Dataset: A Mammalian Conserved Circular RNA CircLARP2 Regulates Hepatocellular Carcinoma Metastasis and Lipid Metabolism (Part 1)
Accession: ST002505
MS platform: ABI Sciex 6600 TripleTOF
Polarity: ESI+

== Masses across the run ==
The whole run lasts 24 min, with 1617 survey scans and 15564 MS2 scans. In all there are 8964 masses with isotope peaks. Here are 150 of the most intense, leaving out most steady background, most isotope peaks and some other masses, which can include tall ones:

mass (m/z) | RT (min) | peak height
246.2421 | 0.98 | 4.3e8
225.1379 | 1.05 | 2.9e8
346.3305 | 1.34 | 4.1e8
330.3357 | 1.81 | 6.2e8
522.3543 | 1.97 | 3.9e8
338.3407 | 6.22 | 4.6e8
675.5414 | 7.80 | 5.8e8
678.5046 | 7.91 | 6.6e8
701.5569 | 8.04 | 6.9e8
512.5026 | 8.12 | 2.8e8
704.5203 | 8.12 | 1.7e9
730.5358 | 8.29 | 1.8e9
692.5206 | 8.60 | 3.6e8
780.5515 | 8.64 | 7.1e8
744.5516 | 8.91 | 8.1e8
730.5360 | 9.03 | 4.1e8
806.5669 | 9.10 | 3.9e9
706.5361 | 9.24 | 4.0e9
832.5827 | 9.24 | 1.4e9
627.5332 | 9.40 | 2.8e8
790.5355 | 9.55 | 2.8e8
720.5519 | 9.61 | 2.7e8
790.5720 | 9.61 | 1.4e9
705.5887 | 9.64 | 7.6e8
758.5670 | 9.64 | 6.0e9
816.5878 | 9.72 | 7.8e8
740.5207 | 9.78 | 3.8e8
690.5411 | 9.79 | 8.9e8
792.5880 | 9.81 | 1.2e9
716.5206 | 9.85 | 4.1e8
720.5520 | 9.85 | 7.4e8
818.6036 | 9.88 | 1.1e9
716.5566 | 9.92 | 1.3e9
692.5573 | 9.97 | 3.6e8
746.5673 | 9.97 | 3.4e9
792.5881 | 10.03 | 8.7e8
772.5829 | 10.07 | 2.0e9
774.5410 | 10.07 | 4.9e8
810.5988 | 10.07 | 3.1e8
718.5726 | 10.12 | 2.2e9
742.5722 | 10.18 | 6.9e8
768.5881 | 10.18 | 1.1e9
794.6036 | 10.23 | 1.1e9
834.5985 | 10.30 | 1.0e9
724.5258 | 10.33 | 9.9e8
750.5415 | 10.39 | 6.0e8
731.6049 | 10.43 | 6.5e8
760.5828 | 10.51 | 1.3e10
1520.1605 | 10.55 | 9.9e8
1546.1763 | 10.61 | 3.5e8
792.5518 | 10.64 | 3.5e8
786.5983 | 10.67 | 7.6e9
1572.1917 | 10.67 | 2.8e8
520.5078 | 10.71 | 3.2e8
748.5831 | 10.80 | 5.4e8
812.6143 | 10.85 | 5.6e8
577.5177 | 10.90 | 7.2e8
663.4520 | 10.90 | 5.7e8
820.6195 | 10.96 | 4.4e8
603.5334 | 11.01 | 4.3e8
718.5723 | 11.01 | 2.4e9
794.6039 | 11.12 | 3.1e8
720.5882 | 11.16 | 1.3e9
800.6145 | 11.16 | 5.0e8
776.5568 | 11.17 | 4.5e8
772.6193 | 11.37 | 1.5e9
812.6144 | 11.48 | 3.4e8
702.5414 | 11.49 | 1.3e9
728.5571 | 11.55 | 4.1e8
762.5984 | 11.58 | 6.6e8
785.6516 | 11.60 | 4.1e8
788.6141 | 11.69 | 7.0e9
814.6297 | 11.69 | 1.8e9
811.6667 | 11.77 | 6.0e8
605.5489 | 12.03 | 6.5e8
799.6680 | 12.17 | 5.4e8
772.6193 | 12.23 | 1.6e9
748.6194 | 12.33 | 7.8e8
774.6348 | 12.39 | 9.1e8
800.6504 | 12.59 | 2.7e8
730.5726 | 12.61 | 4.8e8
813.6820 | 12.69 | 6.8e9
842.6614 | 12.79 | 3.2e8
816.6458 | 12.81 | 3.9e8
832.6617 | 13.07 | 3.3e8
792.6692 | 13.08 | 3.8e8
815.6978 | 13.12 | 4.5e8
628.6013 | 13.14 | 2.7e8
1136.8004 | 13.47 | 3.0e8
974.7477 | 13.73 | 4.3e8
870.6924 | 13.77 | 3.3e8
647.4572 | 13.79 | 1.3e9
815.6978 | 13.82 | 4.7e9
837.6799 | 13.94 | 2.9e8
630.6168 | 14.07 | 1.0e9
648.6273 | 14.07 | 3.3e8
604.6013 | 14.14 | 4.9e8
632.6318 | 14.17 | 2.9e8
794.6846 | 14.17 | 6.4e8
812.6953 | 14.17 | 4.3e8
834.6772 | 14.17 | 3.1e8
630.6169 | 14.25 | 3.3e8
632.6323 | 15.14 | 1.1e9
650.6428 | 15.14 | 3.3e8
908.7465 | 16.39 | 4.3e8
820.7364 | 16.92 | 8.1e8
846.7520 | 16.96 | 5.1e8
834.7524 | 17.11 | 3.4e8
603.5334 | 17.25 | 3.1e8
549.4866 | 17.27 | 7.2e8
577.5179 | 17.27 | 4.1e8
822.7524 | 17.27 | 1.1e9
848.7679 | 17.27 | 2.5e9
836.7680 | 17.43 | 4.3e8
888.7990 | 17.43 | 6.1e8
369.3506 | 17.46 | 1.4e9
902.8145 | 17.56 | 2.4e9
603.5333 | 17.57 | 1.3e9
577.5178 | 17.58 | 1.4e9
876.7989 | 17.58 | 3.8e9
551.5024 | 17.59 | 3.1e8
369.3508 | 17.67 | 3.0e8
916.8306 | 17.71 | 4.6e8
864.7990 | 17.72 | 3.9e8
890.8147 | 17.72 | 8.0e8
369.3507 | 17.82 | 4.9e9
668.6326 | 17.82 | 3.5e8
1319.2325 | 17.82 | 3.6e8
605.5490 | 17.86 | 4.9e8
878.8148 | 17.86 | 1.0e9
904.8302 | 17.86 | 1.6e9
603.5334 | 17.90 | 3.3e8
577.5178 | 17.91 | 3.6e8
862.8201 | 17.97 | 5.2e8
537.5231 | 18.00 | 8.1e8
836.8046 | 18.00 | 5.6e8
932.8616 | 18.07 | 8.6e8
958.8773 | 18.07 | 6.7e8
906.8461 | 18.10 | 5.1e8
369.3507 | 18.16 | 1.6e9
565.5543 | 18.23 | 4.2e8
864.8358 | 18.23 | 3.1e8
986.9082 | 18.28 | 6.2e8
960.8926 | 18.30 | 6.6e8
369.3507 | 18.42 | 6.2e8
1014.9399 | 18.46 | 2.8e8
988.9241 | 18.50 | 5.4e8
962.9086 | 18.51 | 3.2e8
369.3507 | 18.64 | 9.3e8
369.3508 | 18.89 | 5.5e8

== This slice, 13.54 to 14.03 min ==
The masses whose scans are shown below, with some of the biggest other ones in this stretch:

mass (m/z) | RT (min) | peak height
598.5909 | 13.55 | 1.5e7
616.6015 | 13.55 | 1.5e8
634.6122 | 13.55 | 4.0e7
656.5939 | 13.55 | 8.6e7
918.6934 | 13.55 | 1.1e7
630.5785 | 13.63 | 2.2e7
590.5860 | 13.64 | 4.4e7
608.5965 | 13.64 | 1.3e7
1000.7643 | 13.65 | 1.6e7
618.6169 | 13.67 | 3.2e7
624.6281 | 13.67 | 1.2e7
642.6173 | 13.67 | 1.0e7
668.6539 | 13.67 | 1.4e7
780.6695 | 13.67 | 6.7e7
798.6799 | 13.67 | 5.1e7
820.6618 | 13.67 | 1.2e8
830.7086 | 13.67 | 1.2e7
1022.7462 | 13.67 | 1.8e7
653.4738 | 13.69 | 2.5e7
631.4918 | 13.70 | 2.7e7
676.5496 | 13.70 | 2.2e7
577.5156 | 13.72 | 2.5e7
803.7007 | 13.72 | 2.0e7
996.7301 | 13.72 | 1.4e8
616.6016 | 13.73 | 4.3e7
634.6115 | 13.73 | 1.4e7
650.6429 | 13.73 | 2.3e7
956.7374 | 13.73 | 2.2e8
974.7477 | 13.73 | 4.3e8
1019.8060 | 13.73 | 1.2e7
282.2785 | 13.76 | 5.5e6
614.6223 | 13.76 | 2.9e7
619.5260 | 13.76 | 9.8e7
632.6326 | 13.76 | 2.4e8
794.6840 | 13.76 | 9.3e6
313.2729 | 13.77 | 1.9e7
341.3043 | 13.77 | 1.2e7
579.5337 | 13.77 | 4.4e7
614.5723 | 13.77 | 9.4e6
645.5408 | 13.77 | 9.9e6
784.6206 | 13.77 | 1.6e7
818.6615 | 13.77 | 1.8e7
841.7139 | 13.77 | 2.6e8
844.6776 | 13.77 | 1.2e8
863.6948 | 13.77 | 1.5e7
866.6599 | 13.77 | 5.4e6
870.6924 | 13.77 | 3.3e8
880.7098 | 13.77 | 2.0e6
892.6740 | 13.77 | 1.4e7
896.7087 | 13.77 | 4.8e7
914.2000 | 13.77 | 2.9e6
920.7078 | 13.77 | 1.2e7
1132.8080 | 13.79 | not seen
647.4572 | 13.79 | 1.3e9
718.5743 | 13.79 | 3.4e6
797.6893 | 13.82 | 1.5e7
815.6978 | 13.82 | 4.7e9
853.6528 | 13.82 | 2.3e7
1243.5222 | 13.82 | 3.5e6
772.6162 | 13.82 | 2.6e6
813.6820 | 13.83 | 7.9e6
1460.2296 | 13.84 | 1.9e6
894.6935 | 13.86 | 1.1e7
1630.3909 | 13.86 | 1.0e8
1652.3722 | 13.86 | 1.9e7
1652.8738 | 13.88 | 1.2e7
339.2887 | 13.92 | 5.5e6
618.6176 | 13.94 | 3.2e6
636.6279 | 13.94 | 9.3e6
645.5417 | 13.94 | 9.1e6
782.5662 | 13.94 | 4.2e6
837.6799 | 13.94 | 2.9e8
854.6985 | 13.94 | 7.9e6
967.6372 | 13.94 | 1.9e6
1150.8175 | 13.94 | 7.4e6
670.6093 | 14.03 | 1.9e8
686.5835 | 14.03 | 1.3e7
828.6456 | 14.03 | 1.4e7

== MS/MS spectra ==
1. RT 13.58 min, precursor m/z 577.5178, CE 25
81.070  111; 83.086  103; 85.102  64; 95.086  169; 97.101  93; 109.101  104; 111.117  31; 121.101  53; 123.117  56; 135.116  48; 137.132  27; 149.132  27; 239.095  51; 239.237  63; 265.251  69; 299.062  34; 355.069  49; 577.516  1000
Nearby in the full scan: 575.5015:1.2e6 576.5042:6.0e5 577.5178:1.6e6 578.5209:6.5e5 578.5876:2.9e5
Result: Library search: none. No formula scored well. Low-mass fragments fit 149.132 C11H17+, 137.132 C10H17+, 135.116 C10H15+, 123.117 C9H15+, 121.101 C9H13+, 111.117 C8H15+, 109.101 C8H13+, 97.101 C7H13+, 95.086 C7H11+, 85.102 C6H13+, 83.086 C6H11+, 81.070 C6H9+.

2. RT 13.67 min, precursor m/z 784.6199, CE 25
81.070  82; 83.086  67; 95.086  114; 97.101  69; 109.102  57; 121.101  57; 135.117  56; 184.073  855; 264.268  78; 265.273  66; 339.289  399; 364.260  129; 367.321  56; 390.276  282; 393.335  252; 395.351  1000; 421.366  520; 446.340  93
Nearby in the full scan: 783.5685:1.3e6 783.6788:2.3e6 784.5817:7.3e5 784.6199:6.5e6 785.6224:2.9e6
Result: The ion is C45H87NO7P+. (p = 1.00). Class: Glycerophospholipids.
Peaks:
446.340 = C24H49NO4P+
395.351 = C25H47O3+
390.276 = C24H38O4+•
367.321 = C23H43O3+
339.289 = C21H39O3+
264.268 = C18H34N+
184.073 = C5H15NO4P+
135.117 = C10H15+
121.101 = C9H13+
109.102 = C8H13+
97.101 = C7H13+
95.086 = C7H11+
83.086 = C6H11+
81.070 = C6H9+

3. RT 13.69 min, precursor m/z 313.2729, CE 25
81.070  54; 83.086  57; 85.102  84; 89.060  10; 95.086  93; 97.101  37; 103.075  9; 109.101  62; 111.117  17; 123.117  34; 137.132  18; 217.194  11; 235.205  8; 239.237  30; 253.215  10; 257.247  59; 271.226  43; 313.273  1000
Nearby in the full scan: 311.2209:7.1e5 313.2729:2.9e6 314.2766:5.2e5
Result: The ion is C19H37O3+. (p = 1.00). Class: Glycerolipids. May be an in-source fragment.
Peaks:
313.273 = C19H37O3+ precursor
257.247 = C16H33O2+ loss of C3H4O
239.237 = C16H31O+ loss of C3H6O2
235.205 = C16H27O+
137.132 = C10H17+ loss of C9H20O3
123.117 = C9H15+ loss of C10H22O3
111.117 = C8H15+
109.101 = C8H13+
103.075 = C5H11O2+
97.101 = C7H13+
95.086 = C7H11+
85.102 = C6H13+
83.086 = C6H11+
81.070 = C6H9+

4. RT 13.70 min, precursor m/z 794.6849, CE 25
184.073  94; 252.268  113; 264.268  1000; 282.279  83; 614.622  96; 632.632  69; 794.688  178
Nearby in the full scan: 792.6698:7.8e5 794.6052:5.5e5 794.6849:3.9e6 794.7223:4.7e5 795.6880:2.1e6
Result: C48H92NO7+; most likely C48H93NO8 as [M+H-H2O]+. No structure assigned. (p = 0.97). Class: Sphingolipids.
Peaks:
794.688 = C48H92NO7+ precursor
614.622 = C42H80NO+ loss of C6H12O6
282.279 = C18H36NO+
264.268 = C18H34N+
252.268 = C17H34N+

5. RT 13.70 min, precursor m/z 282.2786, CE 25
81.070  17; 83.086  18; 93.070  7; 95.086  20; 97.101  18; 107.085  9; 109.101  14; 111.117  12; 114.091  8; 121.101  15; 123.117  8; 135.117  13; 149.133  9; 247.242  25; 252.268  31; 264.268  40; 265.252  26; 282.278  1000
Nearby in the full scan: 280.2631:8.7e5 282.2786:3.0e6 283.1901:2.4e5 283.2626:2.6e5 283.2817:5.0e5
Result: The ion is C18H36NO+. May be an in-source fragment. (p = 1.00).
Peaks:
282.278 = C18H36NO+ precursor
264.268 = C18H34N+ loss of H2O
252.268 = C17H34N+ loss of CH2O
247.242 = C18H31+ loss of H2O + NH3
149.133 = C11H17+
135.117 = C10H15+
123.117 = C9H15+ loss of C9H21NO
121.101 = C9H13+
114.091 = C6H12NO+ loss of C12H24
111.117 = C8H15+ loss of C10H21NO
109.101 = C8H13+ loss of C10H23NO
107.085 = C8H11+
97.101 = C7H13+ loss of C11H23NO
95.086 = C7H11+ loss of C11H25NO
93.070 = C7H9+
83.086 = C6H11+ loss of C12H25NO
81.070 = C6H9+

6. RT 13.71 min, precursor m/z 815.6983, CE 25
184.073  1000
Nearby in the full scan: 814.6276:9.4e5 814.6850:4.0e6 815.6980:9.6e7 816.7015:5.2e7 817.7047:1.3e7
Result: Lipid SM 42:1;O2 (C47H95N2O6P, [M+H]+); chains and positions are not fixed. (p = 0.91).
Peaks:
184.073 = C5H15NO4P+

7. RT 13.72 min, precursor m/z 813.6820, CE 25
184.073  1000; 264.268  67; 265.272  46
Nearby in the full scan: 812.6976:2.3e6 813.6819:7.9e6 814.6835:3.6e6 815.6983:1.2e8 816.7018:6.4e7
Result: [M+H]+ of SM 42:2;O2, C47H93N2O6P (rule-based lipid annotation).
Peaks:
264.268 = C18H34N+
184.073 = C5H15NO4P+

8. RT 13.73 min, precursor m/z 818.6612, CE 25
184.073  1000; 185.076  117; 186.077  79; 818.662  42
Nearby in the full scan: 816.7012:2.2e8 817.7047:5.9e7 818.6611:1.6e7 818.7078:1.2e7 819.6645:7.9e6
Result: Fragments are those of a phosphatidylcholine. Mass fits PC 38:0, C46H92NO8P, as [M+H]+. Only the total of carbons and double bonds is known.
Peaks:
818.662 = C46H93NO8P+ precursor
184.073 = C5H15NO4P+

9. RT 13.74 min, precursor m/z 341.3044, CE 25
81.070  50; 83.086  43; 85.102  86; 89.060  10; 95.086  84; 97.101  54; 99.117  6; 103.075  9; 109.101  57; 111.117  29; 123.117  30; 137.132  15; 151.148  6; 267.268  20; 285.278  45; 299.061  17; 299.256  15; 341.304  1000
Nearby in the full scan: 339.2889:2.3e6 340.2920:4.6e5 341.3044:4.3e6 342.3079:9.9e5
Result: The ion is C21H41O3+. (p = 1.00). Class: Glycerolipids.
Peaks:
341.304 = C21H41O3+ precursor
285.278 = C18H37O2+ loss of C3H4O
267.268 = C18H35O+ loss of C3H6O2
151.148 = C11H19+ loss of C10H22O3
137.132 = C10H17+
123.117 = C9H15+
111.117 = C8H15+
109.101 = C8H13+
103.075 = C5H11O2+
99.117 = C7H15+
97.101 = C7H13+
95.086 = C7H11+
85.102 = C6H13+
83.086 = C6H11+
81.070 = C6H9+

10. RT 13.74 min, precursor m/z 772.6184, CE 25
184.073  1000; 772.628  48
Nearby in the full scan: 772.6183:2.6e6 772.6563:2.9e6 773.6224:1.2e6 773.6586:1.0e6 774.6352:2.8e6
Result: Lipid PC O-36:2 (C44H86NO7P, [M+H]+); chains and positions are not fixed. (p = 0.96).
Peaks:
772.628 = C44H87NO7P+ precursor
184.073 = C5H15NO4P+

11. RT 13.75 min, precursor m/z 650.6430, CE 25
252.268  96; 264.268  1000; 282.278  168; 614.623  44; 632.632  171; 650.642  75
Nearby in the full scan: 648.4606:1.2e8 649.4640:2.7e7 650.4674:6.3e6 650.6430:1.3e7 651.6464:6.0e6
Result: [M+H]+ of Cer 18:1;O2/24:0, C42H83NO3 (rule-based lipid annotation).
Peaks:
650.642 = C42H84NO3+ precursor
614.623 = C42H80NO+ loss of 2 H2O
282.278 = C18H36NO+
264.268 = C18H34N+
252.268 = C17H34N+

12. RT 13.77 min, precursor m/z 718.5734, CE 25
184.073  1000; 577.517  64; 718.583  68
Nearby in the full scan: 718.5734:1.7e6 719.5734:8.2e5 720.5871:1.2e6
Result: ether phosphatidylcholine; PC O-32:1; C40H80NO7P; [M+H]+.
Peaks:
718.583 = C40H81NO7P+ precursor
184.073 = C5H15NO4P+

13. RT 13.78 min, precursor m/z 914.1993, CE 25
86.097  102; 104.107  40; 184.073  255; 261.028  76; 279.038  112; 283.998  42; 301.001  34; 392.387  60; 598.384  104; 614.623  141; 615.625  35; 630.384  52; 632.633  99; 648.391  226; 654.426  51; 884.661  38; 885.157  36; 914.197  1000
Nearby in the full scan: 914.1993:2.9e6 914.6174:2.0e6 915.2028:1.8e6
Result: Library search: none. No formula scored well. Low-mass fragments fit 104.107 C5H14NO+, 86.097 C5H12N+.

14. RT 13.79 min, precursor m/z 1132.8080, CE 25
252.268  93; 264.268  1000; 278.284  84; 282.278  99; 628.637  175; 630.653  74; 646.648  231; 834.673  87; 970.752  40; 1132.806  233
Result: Tentative composition C61H114NO17+. Another ion of the same compound would help confirm this. (p = 0.70).
Peaks:
1132.806 = C61H114NO17+ precursor
630.653 = C43H84NO+
282.278 = C18H36NO+
278.284 = C19H36N+
264.268 = C18H34N+
252.268 = C17H34N+

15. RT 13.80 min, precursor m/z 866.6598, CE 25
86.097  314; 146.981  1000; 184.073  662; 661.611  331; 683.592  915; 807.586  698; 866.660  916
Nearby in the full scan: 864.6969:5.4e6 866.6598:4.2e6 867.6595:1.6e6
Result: Lipid PC 40:1 (C48H94NO8P, [M+Na]+); chains and positions are not fixed. Another ion of the same compound would help confirm this. (p = 0.93).
Peaks:
866.660 = C48H94NNaO8P+ precursor
807.586 = C45H85NaO8P+ loss of C3H9N
146.981 = C2H5NaO4P+
86.097 = C5H12N+

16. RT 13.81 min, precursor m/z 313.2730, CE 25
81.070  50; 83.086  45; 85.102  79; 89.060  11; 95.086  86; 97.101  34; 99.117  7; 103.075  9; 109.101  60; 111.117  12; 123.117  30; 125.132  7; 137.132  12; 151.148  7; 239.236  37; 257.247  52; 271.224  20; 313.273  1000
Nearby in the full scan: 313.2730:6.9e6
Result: The ion is C19H37O3+. (p = 1.00). Class: Glycerolipids.
Peaks:
313.273 = C19H37O3+ precursor
257.247 = C16H33O2+ loss of C3H4O
239.236 = C16H31O+ loss of C3H6O2
151.148 = C11H19+ loss of C8H18O3
137.132 = C10H17+ loss of C9H20O3
125.132 = C9H17+ loss of C10H20O3
123.117 = C9H15+ loss of C10H22O3
111.117 = C8H15+
109.101 = C8H13+
103.075 = C5H11O2+
99.117 = C7H15+
97.101 = C7H13+
95.086 = C7H11+
85.102 = C6H13+
83.086 = C6H11+
81.070 = C6H9+

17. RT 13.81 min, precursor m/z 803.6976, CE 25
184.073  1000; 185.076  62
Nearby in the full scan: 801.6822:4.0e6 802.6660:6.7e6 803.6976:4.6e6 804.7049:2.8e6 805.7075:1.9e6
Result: C46H96N2O6P+; most likely C46H95N2O6P as [M+H]+. No structure assigned. (p = 0.98). Class: Sphingolipids.
Peaks:
184.073 = C5H15NO4P+

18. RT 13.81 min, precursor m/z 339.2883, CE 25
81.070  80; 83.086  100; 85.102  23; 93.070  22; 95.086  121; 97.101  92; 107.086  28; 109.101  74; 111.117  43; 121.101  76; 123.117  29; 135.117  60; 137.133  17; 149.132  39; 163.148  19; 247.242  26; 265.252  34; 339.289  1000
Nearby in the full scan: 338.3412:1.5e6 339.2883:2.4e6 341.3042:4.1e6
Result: The ion is C21H39O3+. (p = 1.00). Class: Glycerolipids. May be an in-source fragment.
Peaks:
339.289 = C21H39O3+ precursor
247.242 = C18H31+ loss of C3H8O3
163.148 = C12H19+ loss of C9H20O3
149.132 = C11H17+ loss of C10H22O3
137.133 = C10H17+
135.117 = C10H15+
123.117 = C9H15+
121.101 = C9H13+
111.117 = C8H15+
109.101 = C8H13+
107.086 = C8H11+
97.101 = C7H13+
95.086 = C7H11+
93.070 = C7H9+
85.102 = C6H13+
83.086 = C6H11+
81.070 = C6H9+

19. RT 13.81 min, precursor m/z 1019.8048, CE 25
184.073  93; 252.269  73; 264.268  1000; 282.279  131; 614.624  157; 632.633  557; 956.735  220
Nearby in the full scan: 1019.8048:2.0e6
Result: C56H111N2O13+; most likely C56H107NO13 as [M+NH4]+. No structure assigned. (p = 0.99). Class: Sphingolipids.
Peaks:
632.633 = C42H82NO2+
614.624 = C42H80NO+
282.279 = C18H36NO+
264.268 = C18H34N+
252.269 = C17H34N+
Candidates for C56H107NO13 [M+NH4]+, with the chance of each:
CCCCCCCCCCCCCC=CC(O)C(COC1OC(COC2OC(CO)C(O)C(O)C2O)C(O)C(O)C1O)NC(=O)CCCCCCCCCCCCCCCCCCCCCCCCC: 13%
CCCCCCCCCCCCCC=CC(O)C(COC1OC(CO)C(O)C(OC2OC(CO)C(O)C(O)C2O)C1O)NC(=O)CCCCCCCCCCCCCCCCCCCCCCCCC: 11%
CCCCCCCCCCCCCC=CC(O)C(COC1OC(CO)C(O)C(O)C1OC1OC(CO)C(O)C(O)C1O)NC(=O)CCCCCCCCCCCCCCCCCCCCCCCCC: 8%
none of these: 68%

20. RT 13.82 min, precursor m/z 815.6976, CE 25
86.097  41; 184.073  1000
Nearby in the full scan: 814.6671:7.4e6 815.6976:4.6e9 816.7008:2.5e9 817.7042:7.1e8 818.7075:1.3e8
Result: Lipid SM 42:1;O2 (C47H95N2O6P, [M+H]+); chains and positions are not fixed. (p = 0.92).
Peaks:
184.073 = C5H15NO4P+
86.097 = C5H12N+

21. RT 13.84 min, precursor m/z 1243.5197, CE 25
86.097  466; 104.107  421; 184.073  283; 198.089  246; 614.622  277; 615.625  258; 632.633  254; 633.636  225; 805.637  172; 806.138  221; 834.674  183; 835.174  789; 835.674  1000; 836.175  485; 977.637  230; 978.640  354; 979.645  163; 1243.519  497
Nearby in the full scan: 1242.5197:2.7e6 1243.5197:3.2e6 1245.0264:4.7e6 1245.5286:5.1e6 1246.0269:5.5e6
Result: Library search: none. No formula scored well. Low-mass fragments fit 104.107 C5H14NO+, 86.097 C5H12N+.

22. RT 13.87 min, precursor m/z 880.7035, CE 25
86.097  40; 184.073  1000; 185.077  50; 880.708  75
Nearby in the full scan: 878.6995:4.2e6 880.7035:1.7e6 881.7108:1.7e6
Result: Likely the lipid PC O-44:5 (C52H96NO7P, [M+H]+). What was isolated is the M+2 isotope of that ion. (p = 0.87)

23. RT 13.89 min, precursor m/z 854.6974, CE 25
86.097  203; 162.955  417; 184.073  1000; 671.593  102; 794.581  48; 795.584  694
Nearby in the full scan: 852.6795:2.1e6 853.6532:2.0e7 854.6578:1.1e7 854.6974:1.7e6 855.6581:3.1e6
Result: C50H97NO7P+; most likely C50H96NO7P as [M+H]+. No structure assigned. The spectrum may be mixed.

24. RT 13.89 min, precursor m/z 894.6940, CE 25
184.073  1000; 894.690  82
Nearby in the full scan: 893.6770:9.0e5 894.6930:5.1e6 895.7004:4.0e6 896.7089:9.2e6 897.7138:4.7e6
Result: Lipid: PC 44:4 (C52H96NO8P, [M+H]+).
Peaks:
894.690 = C52H97NO8P+ precursor
184.073 = C5H15NO4P+

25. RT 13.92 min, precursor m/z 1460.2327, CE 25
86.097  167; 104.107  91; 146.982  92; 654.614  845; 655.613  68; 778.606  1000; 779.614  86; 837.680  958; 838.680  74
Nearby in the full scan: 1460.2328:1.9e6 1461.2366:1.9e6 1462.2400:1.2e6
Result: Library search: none. No formula scored well. Low-mass fragments fit 104.107 C5H14NO+, 86.097 C5H12N+.

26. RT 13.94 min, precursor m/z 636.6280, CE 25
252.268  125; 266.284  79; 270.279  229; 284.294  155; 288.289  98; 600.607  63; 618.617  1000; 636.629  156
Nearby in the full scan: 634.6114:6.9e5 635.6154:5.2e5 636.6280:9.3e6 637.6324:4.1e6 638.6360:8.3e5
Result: Tentatively the lipid Cer 41:1;O2 (C41H81NO3, [M+H]+). (p = 0.55).
Peaks:
636.629 = C41H82NO3+ precursor
618.617 = C41H80NO2+ loss of H2O
600.607 = C41H78NO+ loss of 2 H2O
284.294 = C18H38NO+
270.279 = C17H36NO+
266.284 = C18H36N+
252.268 = C17H34N+

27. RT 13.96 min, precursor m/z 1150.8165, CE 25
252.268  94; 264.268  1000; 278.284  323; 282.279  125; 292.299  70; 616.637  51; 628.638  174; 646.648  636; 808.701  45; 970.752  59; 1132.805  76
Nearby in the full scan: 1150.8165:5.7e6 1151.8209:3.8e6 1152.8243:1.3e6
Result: C61H116NO18+; most likely C61H115NO18 as [M+H]+. No structure assigned. (p = 0.92). Class: Sphingolipids.
Peaks:
808.701 = C49H94NO7+
646.648 = C43H84NO2+
282.279 = C18H36NO+
278.284 = C19H36N+
264.268 = C18H34N+
252.268 = C17H34N+
Candidates for C61H115NO18 [M+H]+, with the chance of each:
CCCCCCCCCCCCCC=CC(O)C(COC1OC(CO)C(OC2OC(CO)C(OC3OC(CO)C(O)C(O)C3O)C(O)C2O)C(O)C1O)NC(=O)CCCCCCCCCCCCCCCCCCCCCCCC: 15%
CCCCCCCCCCCCCCCCCCCCCCCC(=O)NC(COC1OC(COC2OC(COC3OC(CO)C(O)C(O)C3O)C(O)C(O)C2O)C(O)C(O)C1O)C(O)C=CCCCCCCCCCCCC(C)C: 11%
none of these: 74%

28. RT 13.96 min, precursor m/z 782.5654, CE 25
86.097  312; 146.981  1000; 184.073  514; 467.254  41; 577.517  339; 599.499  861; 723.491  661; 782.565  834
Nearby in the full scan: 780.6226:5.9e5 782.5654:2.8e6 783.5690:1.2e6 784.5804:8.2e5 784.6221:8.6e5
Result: Lipid PC 34:1 (C42H82NO8P, [M+Na]+); chains and positions are not fixed. (p = 0.96).
Peaks:
782.565 = C42H82NNaO8P+ precursor
577.517 = C35H70NaO4+
467.254 = C23H41NaO6P+
146.981 = C2H5NaO4P+
86.097 = C5H12N+

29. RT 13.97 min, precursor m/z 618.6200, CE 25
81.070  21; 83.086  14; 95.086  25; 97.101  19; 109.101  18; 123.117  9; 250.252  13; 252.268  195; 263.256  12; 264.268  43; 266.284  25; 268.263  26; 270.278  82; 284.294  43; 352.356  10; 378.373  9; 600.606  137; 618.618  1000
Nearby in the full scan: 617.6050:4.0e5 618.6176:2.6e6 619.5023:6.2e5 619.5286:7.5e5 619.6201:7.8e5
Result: Elutes with scan 26, and the two masses fit one molecule, C41H81NO3, as [M+H]+ there and [M+H-H2O]+ here. Going by this scan only: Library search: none. No formula scored well. Low-mass fragments fit 109.101 C8H13+, 97.101 C7H13+, 95.086 C7H11+, 83.086 C6H11+, 81.070 C6H9+.

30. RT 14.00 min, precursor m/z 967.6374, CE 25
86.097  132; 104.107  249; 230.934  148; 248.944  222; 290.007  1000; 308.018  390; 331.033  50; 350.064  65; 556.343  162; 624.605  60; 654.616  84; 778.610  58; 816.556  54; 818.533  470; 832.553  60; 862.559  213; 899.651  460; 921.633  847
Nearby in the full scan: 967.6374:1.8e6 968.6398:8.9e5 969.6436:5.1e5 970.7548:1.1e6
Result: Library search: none. No formula scored well. Precursor loses CH2O2 to 921.633. Low-mass fragments fit 104.107 C5H14NO+, 86.097 C5H12N+.

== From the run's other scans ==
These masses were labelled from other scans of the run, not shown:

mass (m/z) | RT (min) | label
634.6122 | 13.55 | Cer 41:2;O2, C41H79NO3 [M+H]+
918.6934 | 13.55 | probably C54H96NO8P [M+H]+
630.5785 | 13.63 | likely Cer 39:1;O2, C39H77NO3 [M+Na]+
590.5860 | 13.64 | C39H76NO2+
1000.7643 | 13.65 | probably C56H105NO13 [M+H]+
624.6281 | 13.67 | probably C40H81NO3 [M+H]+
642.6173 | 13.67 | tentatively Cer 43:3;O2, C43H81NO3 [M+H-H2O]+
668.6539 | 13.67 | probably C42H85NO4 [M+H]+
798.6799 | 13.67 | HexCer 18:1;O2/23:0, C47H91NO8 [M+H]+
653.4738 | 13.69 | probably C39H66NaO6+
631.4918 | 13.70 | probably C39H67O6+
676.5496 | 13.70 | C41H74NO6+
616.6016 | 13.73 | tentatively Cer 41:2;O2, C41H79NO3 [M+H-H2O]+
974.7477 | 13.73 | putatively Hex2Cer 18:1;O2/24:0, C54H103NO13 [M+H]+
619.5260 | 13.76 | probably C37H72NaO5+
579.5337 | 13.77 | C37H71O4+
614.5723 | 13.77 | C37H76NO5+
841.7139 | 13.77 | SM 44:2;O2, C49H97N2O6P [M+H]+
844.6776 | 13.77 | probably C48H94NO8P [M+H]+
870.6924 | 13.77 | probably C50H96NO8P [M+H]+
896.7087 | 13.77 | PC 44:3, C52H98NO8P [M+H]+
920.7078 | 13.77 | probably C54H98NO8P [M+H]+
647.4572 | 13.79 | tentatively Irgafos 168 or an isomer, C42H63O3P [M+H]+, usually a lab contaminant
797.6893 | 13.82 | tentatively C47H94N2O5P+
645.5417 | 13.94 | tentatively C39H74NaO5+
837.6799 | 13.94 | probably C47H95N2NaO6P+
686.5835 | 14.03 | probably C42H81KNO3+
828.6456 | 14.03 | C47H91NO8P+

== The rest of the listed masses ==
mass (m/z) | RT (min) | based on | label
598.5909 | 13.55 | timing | probably [M+H-2H2O]+ of the molecule that gives 634.6122 (Cer 41:2;O2)
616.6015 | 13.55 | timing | probably [M+H-H2O]+ of the molecule that gives 634.6122 (Cer 41:2;O2)
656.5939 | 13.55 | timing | probably [M+Na]+ of the molecule that gives 634.6122 (Cer 41:2;O2)
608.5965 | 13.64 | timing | probably [M+H]+ of the molecule that gives 630.5785 (likely Cer 39:1;O2)
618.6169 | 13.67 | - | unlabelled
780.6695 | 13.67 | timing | probably [M+H-H2O]+ of the molecule that gives 798.6799 (HexCer 18:1;O2/23:0)
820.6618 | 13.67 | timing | probably [M+Na]+ of the molecule that gives 798.6799 (HexCer 18:1;O2/23:0)
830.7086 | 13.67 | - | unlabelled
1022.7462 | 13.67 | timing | probably [M+Na]+ of the molecule that gives 1000.7643 (C56H105NO13)
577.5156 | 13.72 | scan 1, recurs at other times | unlabelled (perhaps background, or a peak's tail)
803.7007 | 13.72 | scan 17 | probably C46H95N2O6P [M+H]+
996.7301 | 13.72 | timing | probably [M+Na]+ of the molecule that gives 974.7477 (putatively Hex2Cer 18:1;O2/24:0)
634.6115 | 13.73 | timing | probably [M+H]+ of the molecule that gives 616.6016 (tentatively Cer 41:2;O2)
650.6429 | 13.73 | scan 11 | Cer 18:1;O2/24:0, C42H83NO3 [M+H]+
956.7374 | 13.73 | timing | probably [M+H-H2O]+ of the molecule that gives 974.7477 (putatively Hex2Cer 18:1;O2/24:0)
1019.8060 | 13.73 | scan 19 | probably C56H107NO13 [M+NH4]+
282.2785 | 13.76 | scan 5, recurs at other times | C18H36NO+ (perhaps background, or a peak's tail)
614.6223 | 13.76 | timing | probably [M+H-2H2O]+ of the molecule that gives 650.6429 (Cer 18:1;O2/24:0)
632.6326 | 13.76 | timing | probably [M+H-H2O]+ of the molecule that gives 650.6429 (Cer 18:1;O2/24:0)
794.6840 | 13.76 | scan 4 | probably C48H93NO8 [M+H-H2O]+
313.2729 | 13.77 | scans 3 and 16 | C19H37O3+
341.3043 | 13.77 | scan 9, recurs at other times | C21H41O3+ (perhaps background, or a peak's tail)
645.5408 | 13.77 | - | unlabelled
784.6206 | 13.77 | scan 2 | C45H87NO7P+
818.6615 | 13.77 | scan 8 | PC 38:0, C46H92NO8P [M+H]+
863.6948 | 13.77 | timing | probably [M+Na]+ of the molecule that gives 841.7139 (SM 44:2;O2)
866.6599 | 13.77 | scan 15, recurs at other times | likely PC 40:1, C48H94NO8P [M+Na]+ (perhaps background, or a peak's tail)
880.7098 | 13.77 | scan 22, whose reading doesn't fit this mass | unlabelled
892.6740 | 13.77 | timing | probably [M+Na]+ of the molecule that gives 870.6924 (C50H96NO8P)
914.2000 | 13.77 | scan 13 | unlabelled
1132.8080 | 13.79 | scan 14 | tentatively C61H114NO17+ (not in the survey scan, so doubtful)
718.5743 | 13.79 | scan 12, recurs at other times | PC O-32:1, C40H80NO7P [M+H]+ (perhaps background, or a peak's tail)
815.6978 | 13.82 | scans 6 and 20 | SM 42:1;O2, C47H95N2O6P [M+H]+
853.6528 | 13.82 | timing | probably [M+K]+ of the molecule that gives 815.6978 (SM 42:1;O2)
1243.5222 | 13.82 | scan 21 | unlabelled
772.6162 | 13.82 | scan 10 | PC O-36:2, C44H86NO7P [M+H]+
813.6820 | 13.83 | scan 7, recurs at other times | SM 42:2;O2, C47H93N2O6P [M+H]+ (perhaps background, or a peak's tail)
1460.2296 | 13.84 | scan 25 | unlabelled
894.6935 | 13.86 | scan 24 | PC 44:4, C52H96NO8P [M+H]+
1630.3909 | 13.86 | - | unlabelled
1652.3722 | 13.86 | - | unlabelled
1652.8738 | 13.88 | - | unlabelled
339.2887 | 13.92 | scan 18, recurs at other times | C21H39O3+ (perhaps background, or a peak's tail)
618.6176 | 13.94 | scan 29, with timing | probably [M+H-H2O]+ of the molecule that gives 636.6279 (tentatively Cer 41:1;O2)
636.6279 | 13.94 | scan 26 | tentatively Cer 41:1;O2, C41H81NO3 [M+H]+
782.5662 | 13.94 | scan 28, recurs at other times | PC 34:1, C42H82NO8P [M+Na]+ (perhaps background, or a peak's tail)
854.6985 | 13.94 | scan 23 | probably C50H96NO7P [M+H]+ (the spectrum may be mixed)
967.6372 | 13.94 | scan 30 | unlabelled
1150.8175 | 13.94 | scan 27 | probably C61H115NO18 [M+H]+
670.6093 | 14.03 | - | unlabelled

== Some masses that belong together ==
- At 13.55 min, 4 masses probably come from one molecule, Cer 41:2;O2 (C41H79NO3): 634.6122 [M+H]+, 656.5939 [M+Na]+, 616.6015 [M+H-H2O]+ and 598.5909 [M+H-2H2O]+.
- At 13.63 min, 2 masses probably come from one molecule, likely Cer 39:1;O2 (C39H77NO3): 630.5785 [M+Na]+ and 608.5965 [M+H]+.
- At 13.65 min, 2 masses probably come from one molecule, C56H105NO13: 1000.7643 [M+H]+ and 1022.7462 [M+Na]+.
- At 13.67 min, 3 masses probably come from one molecule, HexCer 18:1;O2/23:0 (C47H91NO8): 798.6799 [M+H]+, 820.6618 [M+Na]+ and 780.6695 [M+H-H2O]+.
- At 13.73 min, 3 masses probably come from one molecule, Cer 18:1;O2/24:0 (C42H83NO3): 650.6429 [M+H]+, 632.6326 [M+H-H2O]+ and 614.6223 [M+H-2H2O]+.
- At 13.73 min, 3 masses probably come from one molecule, putatively Hex2Cer 18:1;O2/24:0 (C54H103NO13): 974.7477 [M+H]+, 996.7301 [M+Na]+ and 956.7374 [M+H-H2O]+.
- At 13.73 min, 2 masses probably come from one molecule, tentatively Cer 41:2;O2 (C41H79NO3): 616.6016 [M+H-H2O]+ and 634.6115 [M+H]+.
- At 13.77 min, 2 masses probably come from one molecule, SM 44:2;O2 (C49H97N2O6P): 841.7139 [M+H]+ and 863.6948 [M+Na]+.
- At 13.77 min, 2 masses probably come from one molecule, C50H96NO8P: 870.6924 [M+H]+ and 892.6740 [M+Na]+.
- At 13.82 min, 2 masses probably come from one molecule, SM 42:1;O2 (C47H95N2O6P): 815.6978 [M+H]+ and 853.6528 [M+K]+.
- At 13.94 min, 2 masses probably come from one molecule, tentatively Cer 41:1;O2 (C41H81NO3): 636.6279 [M+H]+ and 618.6176 [M+H-H2O]+.